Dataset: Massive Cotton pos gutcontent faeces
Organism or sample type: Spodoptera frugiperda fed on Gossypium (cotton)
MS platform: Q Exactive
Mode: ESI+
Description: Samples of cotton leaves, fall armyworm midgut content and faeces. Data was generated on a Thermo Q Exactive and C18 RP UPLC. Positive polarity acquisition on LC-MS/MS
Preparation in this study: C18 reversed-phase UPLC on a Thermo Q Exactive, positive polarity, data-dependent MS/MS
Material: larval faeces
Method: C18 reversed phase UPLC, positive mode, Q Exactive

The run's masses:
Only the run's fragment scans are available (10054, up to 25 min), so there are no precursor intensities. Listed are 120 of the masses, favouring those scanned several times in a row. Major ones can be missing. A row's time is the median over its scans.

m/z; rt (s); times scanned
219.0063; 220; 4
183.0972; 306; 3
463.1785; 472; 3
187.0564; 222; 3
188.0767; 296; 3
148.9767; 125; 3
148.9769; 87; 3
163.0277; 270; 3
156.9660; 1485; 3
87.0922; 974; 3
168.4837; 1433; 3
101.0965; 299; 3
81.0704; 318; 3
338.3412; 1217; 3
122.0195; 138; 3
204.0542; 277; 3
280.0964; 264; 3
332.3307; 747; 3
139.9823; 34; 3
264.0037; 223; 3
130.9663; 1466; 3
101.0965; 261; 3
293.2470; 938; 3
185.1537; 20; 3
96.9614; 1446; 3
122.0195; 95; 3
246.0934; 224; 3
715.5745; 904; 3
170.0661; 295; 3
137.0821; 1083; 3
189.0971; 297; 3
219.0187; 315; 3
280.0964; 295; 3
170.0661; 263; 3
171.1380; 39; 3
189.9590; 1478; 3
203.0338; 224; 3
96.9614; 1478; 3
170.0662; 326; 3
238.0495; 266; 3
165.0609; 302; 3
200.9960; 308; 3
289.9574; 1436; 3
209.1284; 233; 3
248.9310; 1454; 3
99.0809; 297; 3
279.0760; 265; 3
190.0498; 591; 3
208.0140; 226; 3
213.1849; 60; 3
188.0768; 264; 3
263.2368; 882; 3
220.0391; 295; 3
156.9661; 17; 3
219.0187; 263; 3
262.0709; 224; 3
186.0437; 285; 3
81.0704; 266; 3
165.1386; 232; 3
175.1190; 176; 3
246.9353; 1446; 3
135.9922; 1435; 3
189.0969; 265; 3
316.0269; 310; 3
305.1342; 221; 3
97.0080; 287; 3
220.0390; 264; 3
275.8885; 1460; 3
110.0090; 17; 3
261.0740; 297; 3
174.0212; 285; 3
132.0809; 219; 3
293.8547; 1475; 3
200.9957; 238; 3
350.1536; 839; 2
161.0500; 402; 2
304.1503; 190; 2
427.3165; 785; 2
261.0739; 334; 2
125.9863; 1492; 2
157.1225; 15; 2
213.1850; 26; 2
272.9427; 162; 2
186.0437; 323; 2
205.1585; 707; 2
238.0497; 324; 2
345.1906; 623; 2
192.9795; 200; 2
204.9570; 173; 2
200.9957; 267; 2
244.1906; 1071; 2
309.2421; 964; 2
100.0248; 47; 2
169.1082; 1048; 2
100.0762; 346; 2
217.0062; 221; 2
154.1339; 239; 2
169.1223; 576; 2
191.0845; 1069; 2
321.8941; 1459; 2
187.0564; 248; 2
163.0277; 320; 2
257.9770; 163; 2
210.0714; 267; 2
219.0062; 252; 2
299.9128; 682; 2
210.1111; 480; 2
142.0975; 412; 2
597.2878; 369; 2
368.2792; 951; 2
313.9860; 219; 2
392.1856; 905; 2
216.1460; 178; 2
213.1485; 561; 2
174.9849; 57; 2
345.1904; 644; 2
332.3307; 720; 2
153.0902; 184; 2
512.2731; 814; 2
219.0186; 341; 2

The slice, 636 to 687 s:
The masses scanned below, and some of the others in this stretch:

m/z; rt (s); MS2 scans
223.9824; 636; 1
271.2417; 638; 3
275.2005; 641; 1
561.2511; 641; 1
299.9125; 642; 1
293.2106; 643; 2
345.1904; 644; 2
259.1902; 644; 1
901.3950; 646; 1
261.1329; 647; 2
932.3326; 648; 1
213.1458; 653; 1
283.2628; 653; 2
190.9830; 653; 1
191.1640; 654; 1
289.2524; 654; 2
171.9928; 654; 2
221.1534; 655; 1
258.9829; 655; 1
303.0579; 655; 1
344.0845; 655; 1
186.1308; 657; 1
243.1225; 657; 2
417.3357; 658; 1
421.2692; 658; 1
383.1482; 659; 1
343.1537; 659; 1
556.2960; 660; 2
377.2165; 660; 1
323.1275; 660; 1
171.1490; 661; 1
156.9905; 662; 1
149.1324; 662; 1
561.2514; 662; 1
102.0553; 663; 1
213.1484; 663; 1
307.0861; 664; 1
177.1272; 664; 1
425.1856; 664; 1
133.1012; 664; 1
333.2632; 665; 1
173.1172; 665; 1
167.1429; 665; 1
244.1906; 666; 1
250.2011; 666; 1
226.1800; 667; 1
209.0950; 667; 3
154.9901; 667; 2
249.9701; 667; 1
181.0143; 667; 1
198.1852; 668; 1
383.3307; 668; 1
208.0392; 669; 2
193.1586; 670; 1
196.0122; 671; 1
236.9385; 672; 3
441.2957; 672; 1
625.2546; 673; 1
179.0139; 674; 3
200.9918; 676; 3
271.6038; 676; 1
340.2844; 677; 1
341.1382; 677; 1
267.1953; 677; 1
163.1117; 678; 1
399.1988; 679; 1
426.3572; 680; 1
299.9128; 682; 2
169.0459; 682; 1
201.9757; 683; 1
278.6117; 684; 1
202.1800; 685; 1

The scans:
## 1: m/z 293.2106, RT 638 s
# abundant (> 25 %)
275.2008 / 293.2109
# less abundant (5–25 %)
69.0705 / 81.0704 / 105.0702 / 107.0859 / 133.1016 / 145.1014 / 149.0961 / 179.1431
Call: Composition C18H29O3+; not identified further. Confidence 1.00.
Annotated peaks: 293.2109: C18H29O3+ precursor; 275.2008: C18H27O2+ (loss of H2O); 179.1431: C12H19O+ (loss of C6H10O2); 149.0961: C10H13O+ (loss of C8H16O2); 145.1014: C11H13+ (loss of C7H16O3); 133.1016: C10H13+ (loss of C8H16O3); 107.0859: C8H11+ (loss of C10H18O3); 105.0702: C8H9+ (loss of C10H20O3); 81.0704: C6H9+; 69.0705: C5H9+

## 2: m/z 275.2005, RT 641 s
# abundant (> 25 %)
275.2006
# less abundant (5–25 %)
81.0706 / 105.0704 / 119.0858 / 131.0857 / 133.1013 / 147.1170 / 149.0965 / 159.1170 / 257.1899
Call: Composition C18H27O2+; not identified further. Confidence 1.00.
Annotated peaks: 275.2006: C18H27O2+ precursor; 257.1899: C18H25O+ (loss of H2O); 159.1170: C12H15+ (loss of C6H12O2); 149.0965: C10H13O+ (loss of C8H14O); 147.1170: C11H15+ (loss of C7H12O2); 133.1013: C10H13+ (loss of C8H14O2); 131.0857: C10H11+ (loss of C8H16O2); 119.0858: C9H11+ (loss of C9H16O2); 105.0704: C8H9+ (loss of C10H18O2); 81.0706: C6H9+ (loss of C12H18O2)

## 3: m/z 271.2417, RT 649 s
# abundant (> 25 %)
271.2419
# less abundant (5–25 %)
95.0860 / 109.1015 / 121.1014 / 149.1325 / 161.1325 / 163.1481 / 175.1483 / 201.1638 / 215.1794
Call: Composition C20H31+; not identified further. Confidence 1.00.
Annotated peaks: 271.2419: C20H31+ precursor; 215.1794: C16H23+ (loss of C4H8); 201.1638: C15H21+ (loss of C5H10); 175.1483: C13H19+ (loss of C7H12); 163.1481: C12H19+ (loss of C8H12); 161.1325: C12H17+ (loss of C8H14); 149.1325: C11H17+ (loss of C9H14); 121.1014: C9H13+ (loss of C11H18); 109.1015: C8H13+ (loss of C12H18); 95.0860: C7H11+ (loss of C13H20)

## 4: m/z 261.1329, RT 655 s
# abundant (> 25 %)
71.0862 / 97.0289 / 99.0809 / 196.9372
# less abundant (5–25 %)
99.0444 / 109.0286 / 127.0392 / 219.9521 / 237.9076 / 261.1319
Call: Composition C12H21O6+; not identified further. Confidence 1.00.
Annotated peaks: 261.1319: C12H21O6+ precursor; 127.0392: C6H7O3+ (loss of C6H14O3); 109.0286: C6H5O2+; 99.0809: C6H11O+ (loss of C6H10O5); 99.0444: C5H7O2+ (loss of C7H14O4); 97.0289: C5H5O2+ (loss of C7H16O4); 71.0862: C5H11+ (loss of C7H10O6)

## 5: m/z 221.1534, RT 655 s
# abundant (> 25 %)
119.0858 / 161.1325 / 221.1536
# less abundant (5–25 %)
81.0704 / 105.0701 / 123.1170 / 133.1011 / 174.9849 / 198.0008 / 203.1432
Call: Composition C14H21O2+; not identified further. Confidence 0.99.
Annotated peaks: 221.1536: C14H21O2+ precursor; 203.1432: C14H19O+ (loss of H2O); 161.1325: C12H17+ (loss of C2H4O2); 133.1011: C10H13+ (loss of C4H8O2); 123.1170: C9H15+ (loss of C5H6O2); 119.0858: C9H11+ (loss of C5H10O2); 105.0701: C8H9+ (loss of C6H12O2); 81.0704: C6H9+ (loss of C8H12O2)

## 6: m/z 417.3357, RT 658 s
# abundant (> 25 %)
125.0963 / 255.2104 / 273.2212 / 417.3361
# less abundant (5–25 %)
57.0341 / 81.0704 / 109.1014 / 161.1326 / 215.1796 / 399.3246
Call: C27H45O3+; most likely C27H44O3 as [M+H]+. No structure assigned. Confidence 0.73.
Annotated peaks: 417.3361: C27H45O3+ precursor; 273.2212: C19H29O+ (loss of C8H16O2); 215.1796: C16H23+; 161.1326: C12H17+; 125.0963: C8H13O+; 109.1014: C8H13+; 81.0704: C6H9+; 57.0341: C3H5O+

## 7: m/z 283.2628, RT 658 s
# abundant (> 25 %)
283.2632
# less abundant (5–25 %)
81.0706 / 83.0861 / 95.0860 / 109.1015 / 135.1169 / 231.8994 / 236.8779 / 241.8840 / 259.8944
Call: C18H35O2+; most likely C18H34O2 as [M+H]+. No structure assigned. Confidence 0.71.
Annotated peaks: 283.2632: C18H35O2+ precursor; 135.1169: C10H15+; 109.1015: C8H13+ (loss of C10H22O2); 95.0860: C7H11+ (loss of C11H24O2); 83.0861: C6H11+; 81.0706: C6H9+

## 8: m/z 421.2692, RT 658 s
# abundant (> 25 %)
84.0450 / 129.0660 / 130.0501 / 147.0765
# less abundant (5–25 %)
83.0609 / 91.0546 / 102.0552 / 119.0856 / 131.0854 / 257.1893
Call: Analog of FA 18:3 amide of glutamine; mass difference +13.9793, +O -H2. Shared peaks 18, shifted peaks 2. Likely C23H36N2O5, observed as [M+H]+. Suggests CH2 oxidized to a carbonyl. The formula is firmer than the structure.
Annotated peaks: 147.0765: C5H11N2O3+; 131.0854: C10H11+; 130.0501: C5H8NO3+; 129.0660: C5H9N2O2+; 119.0856: C9H11+; 102.0552: C4H8NO2+; 91.0546: C7H7+; 84.0450: C4H6NO+; 83.0609: C4H7N2+

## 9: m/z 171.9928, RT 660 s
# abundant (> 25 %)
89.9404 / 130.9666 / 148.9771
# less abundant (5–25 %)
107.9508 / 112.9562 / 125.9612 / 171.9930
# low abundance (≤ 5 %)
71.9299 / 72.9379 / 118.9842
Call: Reads as inorganic or metal-containing ion. Confidence 0.80.

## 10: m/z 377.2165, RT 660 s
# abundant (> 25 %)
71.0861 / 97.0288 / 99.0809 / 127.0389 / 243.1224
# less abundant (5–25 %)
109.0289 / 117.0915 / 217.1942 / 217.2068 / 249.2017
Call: C18H33O8+; most likely C18H32O8 as [M+H]+. No structure assigned. Confidence 0.96. Likely class: Saccharolipids.
Annotated peaks: 127.0389: C6H7O3+; 117.0915: C6H13O2+; 109.0289: C6H5O2+; 99.0809: C6H11O+; 97.0288: C5H5O2+; 71.0861: C5H11+
Ranked candidates for C18H32O8 [M+H]+: 2,3-di-0-hexanoyl-alpha-glucopyranose, CCCCCC(=O)OC1C(O)OC(CO)C(O)C1OC(=O)CCCCC 0.22; (2-hexanoyloxy-3,4,5,6-tetrahydroxycyclohexyl) hexanoate, CCCCCC(=O)OC1C(O)C(O)C(O)C(O)C1OC(=O)CCCCC 0.11; CCC(CC)C(=O)OCC1OC(O)C(O)C(OC(=O)C(CC)CC)C1O 0.06; CCCCCC(=O)OCC1OC(OC(=O)CCCCC)C(O)C(O)C1O (in silico) 0.03; none of these 0.58

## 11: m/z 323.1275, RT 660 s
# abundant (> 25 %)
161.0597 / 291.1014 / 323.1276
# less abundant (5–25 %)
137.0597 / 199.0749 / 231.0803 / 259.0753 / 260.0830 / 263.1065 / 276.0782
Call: Composition C20H19O4+; not identified further. Confidence 1.00.
Annotated peaks: 323.1276: C20H19O4+ precursor; 291.1014: C19H15O3+ (loss of CH4O); 276.0782: C18H12O3+•; 263.1065: C18H15O2+ (loss of C2H4O2); 260.0830: C18H12O2+•; 259.0753: C18H11O2+; 231.0803: C17H11O+ (loss of C3H8O3); 161.0597: C10H9O2+ (loss of C10H10O2); 137.0597: C8H9O2+ (loss of C12H10O2)

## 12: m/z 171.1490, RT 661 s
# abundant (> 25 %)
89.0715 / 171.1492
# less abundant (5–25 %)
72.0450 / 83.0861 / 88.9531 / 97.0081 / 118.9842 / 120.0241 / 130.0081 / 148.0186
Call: Tentatively 3-Cyclohexyl-1,1-dimethylurea, CN(C)C(=O)NC1CCCCC1 (C9H18N2O, [M+H]+).

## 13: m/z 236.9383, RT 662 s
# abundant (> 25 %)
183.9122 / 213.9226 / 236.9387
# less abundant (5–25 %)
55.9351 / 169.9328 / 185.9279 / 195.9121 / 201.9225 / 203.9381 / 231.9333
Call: Reads as inorganic or metal-containing ion. Confidence 0.80.

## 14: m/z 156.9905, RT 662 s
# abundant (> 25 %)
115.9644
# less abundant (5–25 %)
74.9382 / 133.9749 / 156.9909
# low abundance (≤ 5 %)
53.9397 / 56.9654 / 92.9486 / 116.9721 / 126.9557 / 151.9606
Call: Reads as inorganic or metal-containing ion. Confidence 0.80.

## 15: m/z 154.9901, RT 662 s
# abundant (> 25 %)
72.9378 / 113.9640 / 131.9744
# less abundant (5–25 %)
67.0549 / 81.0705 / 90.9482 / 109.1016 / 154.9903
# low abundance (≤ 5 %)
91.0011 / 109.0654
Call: Reads as inorganic or metal-containing ion. Confidence 0.80.

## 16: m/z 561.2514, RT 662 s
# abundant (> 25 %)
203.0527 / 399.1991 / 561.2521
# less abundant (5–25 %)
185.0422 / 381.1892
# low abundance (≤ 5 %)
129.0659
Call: Ion formula probably C24H42NaO13+. Confidence 0.88.
Annotated peaks: 561.2521: C24H42NaO13+ precursor; 399.1991: C18H32NaO8+ (loss of C6H10O5); 381.1892: C18H30NaO7+ (loss of C6H12O6); 203.0527: C6H12NaO6+; 185.0422: C6H10NaO5+
Ranked candidates for C24H42O13 [M+Na]+: CCCCCCCCCCC(=O)C(=O)OCC1OC(OC2(CO)OC(CO)C(O)C2O)C(O)C(O)C1O 0.24; none of these 0.76

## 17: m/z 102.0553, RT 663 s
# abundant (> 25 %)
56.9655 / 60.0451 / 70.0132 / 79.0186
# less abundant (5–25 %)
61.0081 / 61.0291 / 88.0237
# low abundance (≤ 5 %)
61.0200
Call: Composition C4H8NO2+; not identified further. Some main peaks are unassigned, so the spectrum may be mixed.

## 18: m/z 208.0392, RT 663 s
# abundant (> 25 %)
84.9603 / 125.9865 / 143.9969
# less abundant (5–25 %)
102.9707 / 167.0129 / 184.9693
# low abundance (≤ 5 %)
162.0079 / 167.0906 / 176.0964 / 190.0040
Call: Reads as inorganic or metal-containing ion. Confidence 0.80.

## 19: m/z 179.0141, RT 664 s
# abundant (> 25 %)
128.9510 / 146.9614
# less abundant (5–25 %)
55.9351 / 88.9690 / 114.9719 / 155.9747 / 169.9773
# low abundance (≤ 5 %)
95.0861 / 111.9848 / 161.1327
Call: Reads as inorganic or metal-containing ion. Confidence 0.80.

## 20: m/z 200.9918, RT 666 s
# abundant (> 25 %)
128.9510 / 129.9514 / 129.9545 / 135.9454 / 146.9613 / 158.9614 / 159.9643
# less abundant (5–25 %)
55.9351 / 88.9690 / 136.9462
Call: Reads as inorganic or metal-containing ion. Confidence 0.80.

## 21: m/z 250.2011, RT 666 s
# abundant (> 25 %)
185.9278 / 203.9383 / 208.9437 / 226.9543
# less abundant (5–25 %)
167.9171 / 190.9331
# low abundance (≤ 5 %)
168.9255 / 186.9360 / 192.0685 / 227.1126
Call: Reads as inorganic or metal-containing ion. Confidence 0.80.

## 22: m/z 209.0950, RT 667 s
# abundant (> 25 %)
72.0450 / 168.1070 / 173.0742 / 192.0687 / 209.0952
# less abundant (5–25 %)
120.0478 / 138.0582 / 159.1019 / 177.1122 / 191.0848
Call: Ion formula probably C7H17N2O3S+. This spectrum alone may not be enough to confirm it. Confidence 0.82.
Annotated peaks: 209.0952: C7H17N2O3S+ precursor; 192.0687: C7H14NO3S+ (loss of NH3); 191.0848: C7H15N2O2S+ (loss of H2O); 173.0742: C7H13N2OS+ (loss of 2 H2O); 138.0582: C4H12NO2S+ (loss of C3H5NO); 120.0478: C4H10NOS+ (loss of C3H7NO2); 72.0450: C3H6NO+ (loss of C4H11NO2S)

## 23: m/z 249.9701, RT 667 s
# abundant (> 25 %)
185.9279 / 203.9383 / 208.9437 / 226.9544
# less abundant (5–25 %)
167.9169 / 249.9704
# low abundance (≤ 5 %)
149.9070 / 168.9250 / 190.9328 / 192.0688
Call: Reads as inorganic or metal-containing ion. Confidence 0.80.

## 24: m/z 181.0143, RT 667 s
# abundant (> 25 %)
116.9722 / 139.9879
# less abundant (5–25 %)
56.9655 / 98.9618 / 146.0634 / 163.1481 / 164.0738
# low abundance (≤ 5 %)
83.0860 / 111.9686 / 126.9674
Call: Reads as inorganic or metal-containing ion. Confidence 0.80.

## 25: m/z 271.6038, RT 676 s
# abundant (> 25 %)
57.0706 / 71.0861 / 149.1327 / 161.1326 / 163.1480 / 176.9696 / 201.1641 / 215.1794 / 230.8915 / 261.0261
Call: Fragments with one fitting formula: 71.0861 C5H11+, 57.0706 C4H9+.

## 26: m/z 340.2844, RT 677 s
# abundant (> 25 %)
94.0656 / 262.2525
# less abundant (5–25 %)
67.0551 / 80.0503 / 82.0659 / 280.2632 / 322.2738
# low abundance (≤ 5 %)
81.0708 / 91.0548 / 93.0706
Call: Composition C20H38NO3+; not identified further.

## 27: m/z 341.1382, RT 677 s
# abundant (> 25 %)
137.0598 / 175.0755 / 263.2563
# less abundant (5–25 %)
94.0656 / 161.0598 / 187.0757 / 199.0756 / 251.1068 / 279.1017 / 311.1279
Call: Tentatively pinoresinol, COc1cc(C2OCC3C(c4ccc(O)c(OC)c4)OCC23)ccc1O or a related isomer (C20H22O6, [M+H-H2O]+). Confidence 0.51.
Annotated peaks: 311.1279: C19H19O4+ (loss of CH2O); 279.1017: C18H15O3+ (loss of C2H6O2); 251.1068: C17H15O2+ (loss of C3H6O3); 199.0756: C13H11O2+ (loss of C7H10O3); 187.0757: C12H11O2+ (loss of C8H10O3); 175.0755: C11H11O2+ (loss of C9H10O3); 161.0598: C10H9O2+ (loss of C10H12O3); 137.0598: C8H9O2+
Ranked candidates for C20H22O6 [M+H-H2O]+: pinoresinol, COc1cc(C2OCC3C(c4ccc(O)c(OC)c4)OCC23)ccc1O 0.35; Dehydrodiconiferyl alcohol, COc1cc(C2Oc3c(OC)cc(C=CCO)cc3C2CO)ccc1O 0.09; none of these 0.56

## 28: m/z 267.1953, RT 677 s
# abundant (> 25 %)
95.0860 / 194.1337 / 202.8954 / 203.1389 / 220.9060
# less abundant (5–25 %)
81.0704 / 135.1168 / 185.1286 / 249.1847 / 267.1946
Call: Composition C16H27O3+; not identified further. A better scan would help confirm this. Some main peaks are unassigned, so the spectrum may be mixed.

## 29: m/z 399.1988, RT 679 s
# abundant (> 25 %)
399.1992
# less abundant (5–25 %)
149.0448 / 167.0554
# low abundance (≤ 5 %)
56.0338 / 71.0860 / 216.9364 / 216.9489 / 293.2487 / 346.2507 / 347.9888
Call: Reads as siloxane background ion. Confidence 0.95.

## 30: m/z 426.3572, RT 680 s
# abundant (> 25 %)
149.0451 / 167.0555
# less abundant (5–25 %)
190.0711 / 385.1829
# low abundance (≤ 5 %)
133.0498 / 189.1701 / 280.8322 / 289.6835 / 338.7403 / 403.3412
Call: Reads as siloxane background ion. Confidence 0.95.

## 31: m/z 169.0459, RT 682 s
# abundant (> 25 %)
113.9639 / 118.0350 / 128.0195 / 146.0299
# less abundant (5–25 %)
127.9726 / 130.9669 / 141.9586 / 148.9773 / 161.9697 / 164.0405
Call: No confident match or formula.

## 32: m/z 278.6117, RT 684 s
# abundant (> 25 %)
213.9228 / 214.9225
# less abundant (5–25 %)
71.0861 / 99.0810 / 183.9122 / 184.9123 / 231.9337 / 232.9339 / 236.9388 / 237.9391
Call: Reads as inorganic or metal-containing ion. Confidence 0.65.

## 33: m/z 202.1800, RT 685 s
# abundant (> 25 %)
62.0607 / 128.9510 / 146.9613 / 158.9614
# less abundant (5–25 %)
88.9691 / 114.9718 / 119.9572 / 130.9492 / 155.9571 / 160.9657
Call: C11H24NO2+; most likely C11H23NO2 as [M+H]+. No structure assigned. Some main peaks are unassigned, so the spectrum may be mixed.

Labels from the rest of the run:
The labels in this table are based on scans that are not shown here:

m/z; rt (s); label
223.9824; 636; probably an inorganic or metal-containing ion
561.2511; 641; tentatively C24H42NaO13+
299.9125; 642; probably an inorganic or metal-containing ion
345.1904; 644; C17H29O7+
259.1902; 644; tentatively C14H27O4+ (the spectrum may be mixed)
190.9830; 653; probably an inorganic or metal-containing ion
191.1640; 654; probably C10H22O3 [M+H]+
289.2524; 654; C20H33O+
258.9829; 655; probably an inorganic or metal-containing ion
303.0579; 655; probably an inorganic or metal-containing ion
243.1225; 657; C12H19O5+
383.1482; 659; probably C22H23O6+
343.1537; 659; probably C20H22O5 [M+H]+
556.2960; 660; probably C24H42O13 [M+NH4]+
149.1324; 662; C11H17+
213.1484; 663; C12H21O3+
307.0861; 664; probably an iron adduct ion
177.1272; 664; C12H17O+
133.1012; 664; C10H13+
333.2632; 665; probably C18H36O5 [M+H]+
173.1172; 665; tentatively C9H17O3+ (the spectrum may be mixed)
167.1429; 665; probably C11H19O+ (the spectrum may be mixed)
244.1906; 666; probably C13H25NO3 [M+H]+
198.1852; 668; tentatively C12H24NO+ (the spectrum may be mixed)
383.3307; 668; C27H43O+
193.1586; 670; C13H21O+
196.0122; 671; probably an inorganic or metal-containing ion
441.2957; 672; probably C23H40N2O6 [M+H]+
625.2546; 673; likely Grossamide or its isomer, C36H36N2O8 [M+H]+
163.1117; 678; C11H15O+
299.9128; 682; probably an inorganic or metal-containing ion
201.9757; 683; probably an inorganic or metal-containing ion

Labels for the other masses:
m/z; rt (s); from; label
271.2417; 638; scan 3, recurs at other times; C20H31+ (perhaps background, or a peak's tail)
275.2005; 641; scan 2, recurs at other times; C18H27O2+ (perhaps background, or a peak's tail)
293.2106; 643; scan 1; C18H29O3+
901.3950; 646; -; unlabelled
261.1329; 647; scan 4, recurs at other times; C12H21O6+ (perhaps background, or a peak's tail)
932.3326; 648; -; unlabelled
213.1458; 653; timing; probably [M+Na]+ of the molecule that gives 191.1640 (C10H22O3)
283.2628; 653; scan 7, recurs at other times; probably C18H34O2 [M+H]+ (perhaps background, or a peak's tail)
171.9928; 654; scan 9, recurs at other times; probably an inorganic or metal-containing ion (perhaps background, or a peak's tail)
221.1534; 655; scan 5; C14H21O2+
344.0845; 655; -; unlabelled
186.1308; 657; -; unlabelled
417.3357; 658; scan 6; probably C27H44O3 [M+H]+
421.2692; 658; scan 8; probably C23H36N2O5 [M+H]+
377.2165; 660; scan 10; probably C18H32O8 [M+H]+
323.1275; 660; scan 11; C20H19O4+
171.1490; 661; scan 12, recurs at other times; tentatively 3-Cyclohexyl-1,1-dimethylurea, C9H18N2O [M+H]+ (perhaps background, or a peak's tail)
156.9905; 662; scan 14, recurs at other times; probably an inorganic or metal-containing ion (perhaps background, or a peak's tail)
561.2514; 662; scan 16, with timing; probably [M+Na]+ of the molecule that gives 556.2960 (C24H42O13)
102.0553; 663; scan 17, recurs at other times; probably C4H8NO2+ (the spectrum may be mixed) (perhaps background, or a peak's tail)
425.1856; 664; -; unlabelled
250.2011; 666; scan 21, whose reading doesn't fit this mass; unlabelled
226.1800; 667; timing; probably [M+H-H2O]+ of the molecule that gives 244.1906 (C13H25NO3)
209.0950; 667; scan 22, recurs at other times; tentatively C7H17N2O3S+ (perhaps background, or a peak's tail)
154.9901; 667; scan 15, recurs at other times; probably an inorganic or metal-containing ion (perhaps background, or a peak's tail)
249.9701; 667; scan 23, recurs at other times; probably an inorganic or metal-containing ion (perhaps background, or a peak's tail)
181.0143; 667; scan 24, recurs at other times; probably an inorganic or metal-containing ion (perhaps background, or a peak's tail)
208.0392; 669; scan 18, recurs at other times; probably an inorganic or metal-containing ion (perhaps background, or a peak's tail)
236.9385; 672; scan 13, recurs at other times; probably an inorganic or metal-containing ion (perhaps background, or a peak's tail)
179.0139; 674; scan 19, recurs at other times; probably an inorganic or metal-containing ion (perhaps background, or a peak's tail)
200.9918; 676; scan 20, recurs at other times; probably an inorganic or metal-containing ion (perhaps background, or a peak's tail)
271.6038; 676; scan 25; unlabelled
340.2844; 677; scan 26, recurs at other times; probably C20H38NO3+ (perhaps background, or a peak's tail)
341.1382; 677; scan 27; tentatively pinoresinol or an isomer, C20H22O6 [M+H-H2O]+
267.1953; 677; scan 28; probably C16H27O3+ (the spectrum may be mixed)
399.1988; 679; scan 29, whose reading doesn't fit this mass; unlabelled
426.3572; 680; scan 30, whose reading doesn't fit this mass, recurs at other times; unlabelled (perhaps background, or a peak's tail)
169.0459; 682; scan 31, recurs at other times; unlabelled (perhaps background, or a peak's tail)
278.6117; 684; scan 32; probably an inorganic or metal-containing ion
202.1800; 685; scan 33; probably C11H23NO2 [M+H]+ (the spectrum may be mixed)

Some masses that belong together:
- At 654 s, 2 masses probably come from one molecule, C10H22O3: 191.1640 [M+H]+ and 213.1458 [M+Na]+.
- At 660 s, 2 masses probably come from one molecule, C24H42O13: 556.2960 [M+NH4]+ and 561.2514 [M+Na]+.
- At 666 s, 2 masses probably come from one molecule, C13H25NO3: 244.1906 [M+H]+ and 226.1800 [M+H-H2O]+.